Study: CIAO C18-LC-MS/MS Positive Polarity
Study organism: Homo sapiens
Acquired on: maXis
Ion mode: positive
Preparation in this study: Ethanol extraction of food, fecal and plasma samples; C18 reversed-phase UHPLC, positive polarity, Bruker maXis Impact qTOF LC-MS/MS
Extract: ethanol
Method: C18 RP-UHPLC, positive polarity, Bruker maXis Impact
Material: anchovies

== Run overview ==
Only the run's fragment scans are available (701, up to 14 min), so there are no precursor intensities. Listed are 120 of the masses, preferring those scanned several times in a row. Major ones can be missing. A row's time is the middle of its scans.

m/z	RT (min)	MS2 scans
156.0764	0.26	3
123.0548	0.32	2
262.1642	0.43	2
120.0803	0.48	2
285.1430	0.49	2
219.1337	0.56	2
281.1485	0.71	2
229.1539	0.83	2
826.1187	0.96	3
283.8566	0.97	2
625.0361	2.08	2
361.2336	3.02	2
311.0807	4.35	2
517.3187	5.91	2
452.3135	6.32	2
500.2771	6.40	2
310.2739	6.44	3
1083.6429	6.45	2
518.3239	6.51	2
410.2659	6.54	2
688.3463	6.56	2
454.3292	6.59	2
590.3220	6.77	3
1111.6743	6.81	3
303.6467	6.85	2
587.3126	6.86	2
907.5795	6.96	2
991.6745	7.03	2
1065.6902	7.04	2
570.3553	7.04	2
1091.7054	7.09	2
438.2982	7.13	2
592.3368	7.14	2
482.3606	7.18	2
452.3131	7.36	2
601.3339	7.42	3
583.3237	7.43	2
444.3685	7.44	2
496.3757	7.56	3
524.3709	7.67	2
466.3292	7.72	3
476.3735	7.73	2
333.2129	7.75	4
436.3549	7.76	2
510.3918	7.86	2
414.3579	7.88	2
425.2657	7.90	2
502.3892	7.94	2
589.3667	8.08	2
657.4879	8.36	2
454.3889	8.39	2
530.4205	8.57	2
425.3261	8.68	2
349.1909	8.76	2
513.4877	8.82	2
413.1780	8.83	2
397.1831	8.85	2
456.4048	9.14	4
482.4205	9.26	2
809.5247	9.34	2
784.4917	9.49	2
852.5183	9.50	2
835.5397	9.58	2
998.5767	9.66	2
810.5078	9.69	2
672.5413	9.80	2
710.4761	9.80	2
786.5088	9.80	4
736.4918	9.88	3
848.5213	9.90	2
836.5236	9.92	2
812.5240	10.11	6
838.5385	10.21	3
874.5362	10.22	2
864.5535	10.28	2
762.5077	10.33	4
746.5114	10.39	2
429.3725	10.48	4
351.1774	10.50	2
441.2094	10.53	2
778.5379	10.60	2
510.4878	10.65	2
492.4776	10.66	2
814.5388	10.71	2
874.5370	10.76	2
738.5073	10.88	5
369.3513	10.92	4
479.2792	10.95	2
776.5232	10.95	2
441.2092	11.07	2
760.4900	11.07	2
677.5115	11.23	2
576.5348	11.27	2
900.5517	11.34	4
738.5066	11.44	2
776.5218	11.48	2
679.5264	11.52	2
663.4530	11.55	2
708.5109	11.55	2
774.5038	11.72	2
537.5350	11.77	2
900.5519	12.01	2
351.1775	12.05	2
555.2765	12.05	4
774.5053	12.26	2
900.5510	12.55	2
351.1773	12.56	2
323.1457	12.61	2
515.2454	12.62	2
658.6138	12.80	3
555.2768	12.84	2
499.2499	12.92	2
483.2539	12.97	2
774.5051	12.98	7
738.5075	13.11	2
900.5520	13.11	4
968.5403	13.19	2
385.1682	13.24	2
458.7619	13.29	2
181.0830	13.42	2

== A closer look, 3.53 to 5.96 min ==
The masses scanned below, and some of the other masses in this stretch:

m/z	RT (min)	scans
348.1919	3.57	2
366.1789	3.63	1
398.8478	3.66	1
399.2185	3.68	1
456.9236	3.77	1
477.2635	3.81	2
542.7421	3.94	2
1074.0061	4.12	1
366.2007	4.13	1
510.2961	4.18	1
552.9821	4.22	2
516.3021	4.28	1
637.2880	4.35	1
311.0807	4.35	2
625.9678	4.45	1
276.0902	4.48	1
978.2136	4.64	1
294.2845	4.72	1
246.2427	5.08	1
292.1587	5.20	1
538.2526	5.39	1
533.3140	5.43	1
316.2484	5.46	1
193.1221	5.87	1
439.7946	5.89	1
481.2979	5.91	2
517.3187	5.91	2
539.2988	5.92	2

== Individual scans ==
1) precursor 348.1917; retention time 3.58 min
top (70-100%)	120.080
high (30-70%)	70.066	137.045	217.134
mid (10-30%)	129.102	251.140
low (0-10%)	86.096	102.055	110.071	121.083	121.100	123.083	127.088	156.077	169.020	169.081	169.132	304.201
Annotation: C18H26N3O4+; most likely C18H25N3O4 as [M+H]+. No structure assigned. Estimated probability 0.94.

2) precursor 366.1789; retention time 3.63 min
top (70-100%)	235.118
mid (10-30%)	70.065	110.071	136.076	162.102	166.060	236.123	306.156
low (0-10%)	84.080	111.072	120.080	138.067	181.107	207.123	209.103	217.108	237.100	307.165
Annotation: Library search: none. Formula: undetermined. By mass alone: 162.102 C9H12N3+, 136.076 C8H10NO+, 120.080 C8H10N+, 110.071 C5H8N3+, 70.065 C4H8N+.

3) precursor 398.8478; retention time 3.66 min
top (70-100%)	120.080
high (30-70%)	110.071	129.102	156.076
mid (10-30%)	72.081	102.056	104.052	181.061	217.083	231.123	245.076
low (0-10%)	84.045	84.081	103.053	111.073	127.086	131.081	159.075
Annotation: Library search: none. Formula: undetermined. By mass alone: 156.076 C6H10N3O2+, 129.102 C6H13N2O+, 120.080 C8H10N+, 84.081 C5H10N+, 72.081 C4H10N+.

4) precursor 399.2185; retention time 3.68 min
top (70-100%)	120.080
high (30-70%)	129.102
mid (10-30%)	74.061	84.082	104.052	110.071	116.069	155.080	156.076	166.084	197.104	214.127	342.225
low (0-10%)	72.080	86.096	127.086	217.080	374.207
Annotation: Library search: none. Formula: undetermined. By mass alone: 156.076 C6H10N3O2+, 129.102 C6H13N2O+, 120.080 C8H10N+, 110.071 C5H8N3+, 86.096 C5H12N+.

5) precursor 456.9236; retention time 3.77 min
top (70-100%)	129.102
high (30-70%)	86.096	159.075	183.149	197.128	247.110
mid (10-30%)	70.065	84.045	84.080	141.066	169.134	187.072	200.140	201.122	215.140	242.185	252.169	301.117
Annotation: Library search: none. Formula: undetermined. By mass alone: 141.066 C6H9N2O2+, 129.102 C6H13N2O+, 86.096 C5H12N+, 84.080 C5H10N+, 70.065 C4H8N+.

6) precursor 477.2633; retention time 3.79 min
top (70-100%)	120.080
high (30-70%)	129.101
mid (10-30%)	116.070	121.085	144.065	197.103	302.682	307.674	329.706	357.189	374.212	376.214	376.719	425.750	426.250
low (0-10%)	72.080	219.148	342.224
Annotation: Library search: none. Formula: undetermined. By mass alone: 144.065 C6H10NO3+, 120.080 C8H10N+, 116.070 C5H10NO2+, 72.080 C4H10N+.

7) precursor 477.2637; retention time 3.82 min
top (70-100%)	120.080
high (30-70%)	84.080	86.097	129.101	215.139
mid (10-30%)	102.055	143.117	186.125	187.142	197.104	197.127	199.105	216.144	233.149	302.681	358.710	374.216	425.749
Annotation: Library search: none. Formula: undetermined. By mass alone: 120.080 C8H10N+, 102.055 C4H8NO2+, 84.080 C5H10N+.

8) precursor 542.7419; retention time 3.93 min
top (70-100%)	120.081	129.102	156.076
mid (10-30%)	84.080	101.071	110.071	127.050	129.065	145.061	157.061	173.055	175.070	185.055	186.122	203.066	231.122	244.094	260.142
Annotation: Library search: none. Formula: undetermined. By mass alone: 156.076 C6H10N3O2+, 129.102 C6H13N2O+, 127.050 C5H7N2O2+, 120.081 C8H10N+, 110.071 C5H8N3+.

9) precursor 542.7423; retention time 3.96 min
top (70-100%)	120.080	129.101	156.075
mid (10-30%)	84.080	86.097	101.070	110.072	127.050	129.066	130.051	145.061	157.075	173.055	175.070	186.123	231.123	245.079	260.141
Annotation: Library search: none. Formula: undetermined. By mass alone: 173.055 C6H9N2O4+, 129.066 C5H9N2O2+, 127.050 C5H7N2O2+, 120.080 C8H10N+, 84.080 C5H10N+.

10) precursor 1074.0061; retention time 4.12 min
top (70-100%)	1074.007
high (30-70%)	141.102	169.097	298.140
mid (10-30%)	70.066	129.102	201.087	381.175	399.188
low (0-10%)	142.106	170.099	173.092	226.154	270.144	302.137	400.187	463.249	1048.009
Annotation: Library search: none. Formula: undetermined. By mass alone: 173.092 C7H13N2O3+, 169.097 C8H13N2O2+, 141.102 C7H13N2O+, 129.102 C6H13N2O+, 70.066 C4H8N+.

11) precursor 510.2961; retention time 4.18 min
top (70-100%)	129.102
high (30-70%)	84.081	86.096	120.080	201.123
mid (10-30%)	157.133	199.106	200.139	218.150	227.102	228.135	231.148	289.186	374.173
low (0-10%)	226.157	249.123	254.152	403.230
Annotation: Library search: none. Formula: undetermined. By mass alone: 157.133 C8H17N2O+, 129.102 C6H13N2O+, 86.096 C5H12N+, 84.081 C5H10N+.

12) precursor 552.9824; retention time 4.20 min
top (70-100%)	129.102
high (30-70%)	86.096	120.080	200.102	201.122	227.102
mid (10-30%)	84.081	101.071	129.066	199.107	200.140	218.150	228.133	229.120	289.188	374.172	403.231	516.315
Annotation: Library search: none. Formula: undetermined. By mass alone: 129.102 C6H13N2O+, 129.066 C5H9N2O2+, 120.080 C8H10N+, 86.096 C5H12N+, 84.081 C5H10N+.

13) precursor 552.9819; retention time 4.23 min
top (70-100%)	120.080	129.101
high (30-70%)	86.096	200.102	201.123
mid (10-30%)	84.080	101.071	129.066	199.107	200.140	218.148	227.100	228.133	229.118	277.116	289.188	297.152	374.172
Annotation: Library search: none. Formula: undetermined. By mass alone: 129.066 C5H9N2O2+, 120.080 C8H10N+, 101.071 C4H9N2O+, 86.096 C5H12N+, 84.080 C5H10N+.

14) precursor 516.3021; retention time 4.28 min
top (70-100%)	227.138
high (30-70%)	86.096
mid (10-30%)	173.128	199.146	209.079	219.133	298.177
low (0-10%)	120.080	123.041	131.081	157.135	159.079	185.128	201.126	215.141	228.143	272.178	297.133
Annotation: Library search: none. Formula: undetermined. By mass alone: 173.128 C8H17N2O2+, 131.081 C5H11N2O2+, 120.080 C8H10N+, 86.096 C5H12N+.

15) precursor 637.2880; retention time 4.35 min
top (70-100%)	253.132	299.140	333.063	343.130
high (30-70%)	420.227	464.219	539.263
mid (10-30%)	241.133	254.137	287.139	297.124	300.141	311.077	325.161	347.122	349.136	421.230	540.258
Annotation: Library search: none. Formula: undetermined.

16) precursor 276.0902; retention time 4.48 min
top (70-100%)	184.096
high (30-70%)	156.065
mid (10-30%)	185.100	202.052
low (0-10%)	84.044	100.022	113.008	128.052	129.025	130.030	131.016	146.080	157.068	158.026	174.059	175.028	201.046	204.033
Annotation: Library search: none. Ranked ion formulas (unconfirmed): C11H18NO5S+, score 0.56. If right, neutral C11H17NO5S, [M+H]+. Assuming C11H18NO5S+: assigned ions: 184.096 C9H14NO3+, 156.065 C7H10NO3+.

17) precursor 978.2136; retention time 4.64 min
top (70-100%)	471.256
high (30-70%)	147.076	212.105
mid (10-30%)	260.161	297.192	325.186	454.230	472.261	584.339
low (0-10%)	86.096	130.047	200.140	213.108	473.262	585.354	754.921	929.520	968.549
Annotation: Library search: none. Formula: undetermined. By mass alone: 147.076 C5H11N2O3+, 86.096 C5H12N+.

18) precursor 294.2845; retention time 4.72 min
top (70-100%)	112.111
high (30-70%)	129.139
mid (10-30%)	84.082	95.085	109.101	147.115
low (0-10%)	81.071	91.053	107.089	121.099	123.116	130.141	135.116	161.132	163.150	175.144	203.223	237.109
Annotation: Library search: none. Formula: undetermined. By mass alone: 91.053 C7H7+.

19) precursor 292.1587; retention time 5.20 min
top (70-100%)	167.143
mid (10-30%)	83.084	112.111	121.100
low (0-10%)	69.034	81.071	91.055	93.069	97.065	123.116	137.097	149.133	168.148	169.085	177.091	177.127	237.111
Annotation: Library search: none. Formula: undetermined. By mass alone: 167.143 C11H19O+, 112.111 C7H14N+, 97.065 C6H9O+.

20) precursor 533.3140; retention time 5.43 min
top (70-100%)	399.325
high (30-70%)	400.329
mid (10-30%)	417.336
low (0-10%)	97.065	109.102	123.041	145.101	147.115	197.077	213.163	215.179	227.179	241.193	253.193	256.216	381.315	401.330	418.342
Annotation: Ion formula C27H49O8S+; adduct and structure open.

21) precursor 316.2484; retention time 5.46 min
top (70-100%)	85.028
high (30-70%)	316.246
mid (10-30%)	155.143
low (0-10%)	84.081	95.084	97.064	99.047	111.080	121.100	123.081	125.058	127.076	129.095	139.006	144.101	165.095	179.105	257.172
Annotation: Ion formula C17H34NO4+; adduct and structure open. Estimated probability 1.00. Class: Fatty Acyls.

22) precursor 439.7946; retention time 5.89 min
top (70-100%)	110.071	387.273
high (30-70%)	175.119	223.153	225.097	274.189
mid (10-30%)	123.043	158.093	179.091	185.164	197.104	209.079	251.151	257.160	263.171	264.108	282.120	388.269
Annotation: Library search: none. Formula: undetermined. By mass alone: 110.071 C5H8N3+.

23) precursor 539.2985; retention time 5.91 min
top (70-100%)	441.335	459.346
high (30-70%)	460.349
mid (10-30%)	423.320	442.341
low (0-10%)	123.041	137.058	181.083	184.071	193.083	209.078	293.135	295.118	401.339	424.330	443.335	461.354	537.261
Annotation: Ion formula C27H48NaO7S+; adduct and structure open. Another ion of the same compound would help confirm this.

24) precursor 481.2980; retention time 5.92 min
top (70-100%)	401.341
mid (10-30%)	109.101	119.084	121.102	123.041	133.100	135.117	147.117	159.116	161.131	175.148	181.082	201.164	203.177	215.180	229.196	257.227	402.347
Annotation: Fragments: 401.341 C27H45O2+, 215.180 C16H23+, 201.164 C15H21+, 161.131 C12H17+, 135.117 C10H15+, 133.100 C10H13+. C27H45O5S+; most likely C27H48O7S as [M+H-2H2O]+. No structure assigned. Estimated probability 0.78. Class: Steroids and steroid derivatives.

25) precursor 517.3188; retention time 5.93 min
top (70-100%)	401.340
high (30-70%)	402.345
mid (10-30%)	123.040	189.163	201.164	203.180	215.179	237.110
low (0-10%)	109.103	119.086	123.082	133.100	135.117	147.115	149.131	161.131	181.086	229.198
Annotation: Appears at about the same time as scan 24, and the two masses fit one molecule, C27H48O7S, as [M+H-2H2O]+ there and [M+H]+ here. So this ion is probably C27H49O7S+.

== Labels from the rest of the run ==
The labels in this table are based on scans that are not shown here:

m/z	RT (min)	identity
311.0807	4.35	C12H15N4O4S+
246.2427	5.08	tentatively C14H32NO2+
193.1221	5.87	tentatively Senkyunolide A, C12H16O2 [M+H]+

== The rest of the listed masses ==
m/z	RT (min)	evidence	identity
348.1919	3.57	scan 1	probably C18H25N3O4 [M+H]+
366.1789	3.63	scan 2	not assigned
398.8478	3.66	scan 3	not assigned
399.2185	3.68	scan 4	not assigned
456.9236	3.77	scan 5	not assigned
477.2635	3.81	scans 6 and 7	not assigned
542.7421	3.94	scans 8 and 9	not assigned
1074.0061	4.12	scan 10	not assigned
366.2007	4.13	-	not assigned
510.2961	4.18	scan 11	not assigned
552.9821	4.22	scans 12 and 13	not assigned
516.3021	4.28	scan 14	not assigned
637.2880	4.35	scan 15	not assigned
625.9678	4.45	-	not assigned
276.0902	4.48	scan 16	not assigned
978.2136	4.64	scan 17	not assigned
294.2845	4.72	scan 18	not assigned
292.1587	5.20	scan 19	not assigned
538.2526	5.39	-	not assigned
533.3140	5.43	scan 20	probably C27H49O8S+
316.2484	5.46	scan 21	C17H34NO4+
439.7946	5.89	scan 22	not assigned
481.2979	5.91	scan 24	probably C27H48O7S [M+H-2H2O]+
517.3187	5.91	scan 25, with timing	probably [M+H]+ of the molecule that gives 481.2979 (C27H48O7S)
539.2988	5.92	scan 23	probably C27H48NaO7S+

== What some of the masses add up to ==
- At 5.91 min, 2 masses probably come from one molecule, C27H48O7S: 481.2979 [M+H-2H2O]+ and 517.3187 [M+H]+.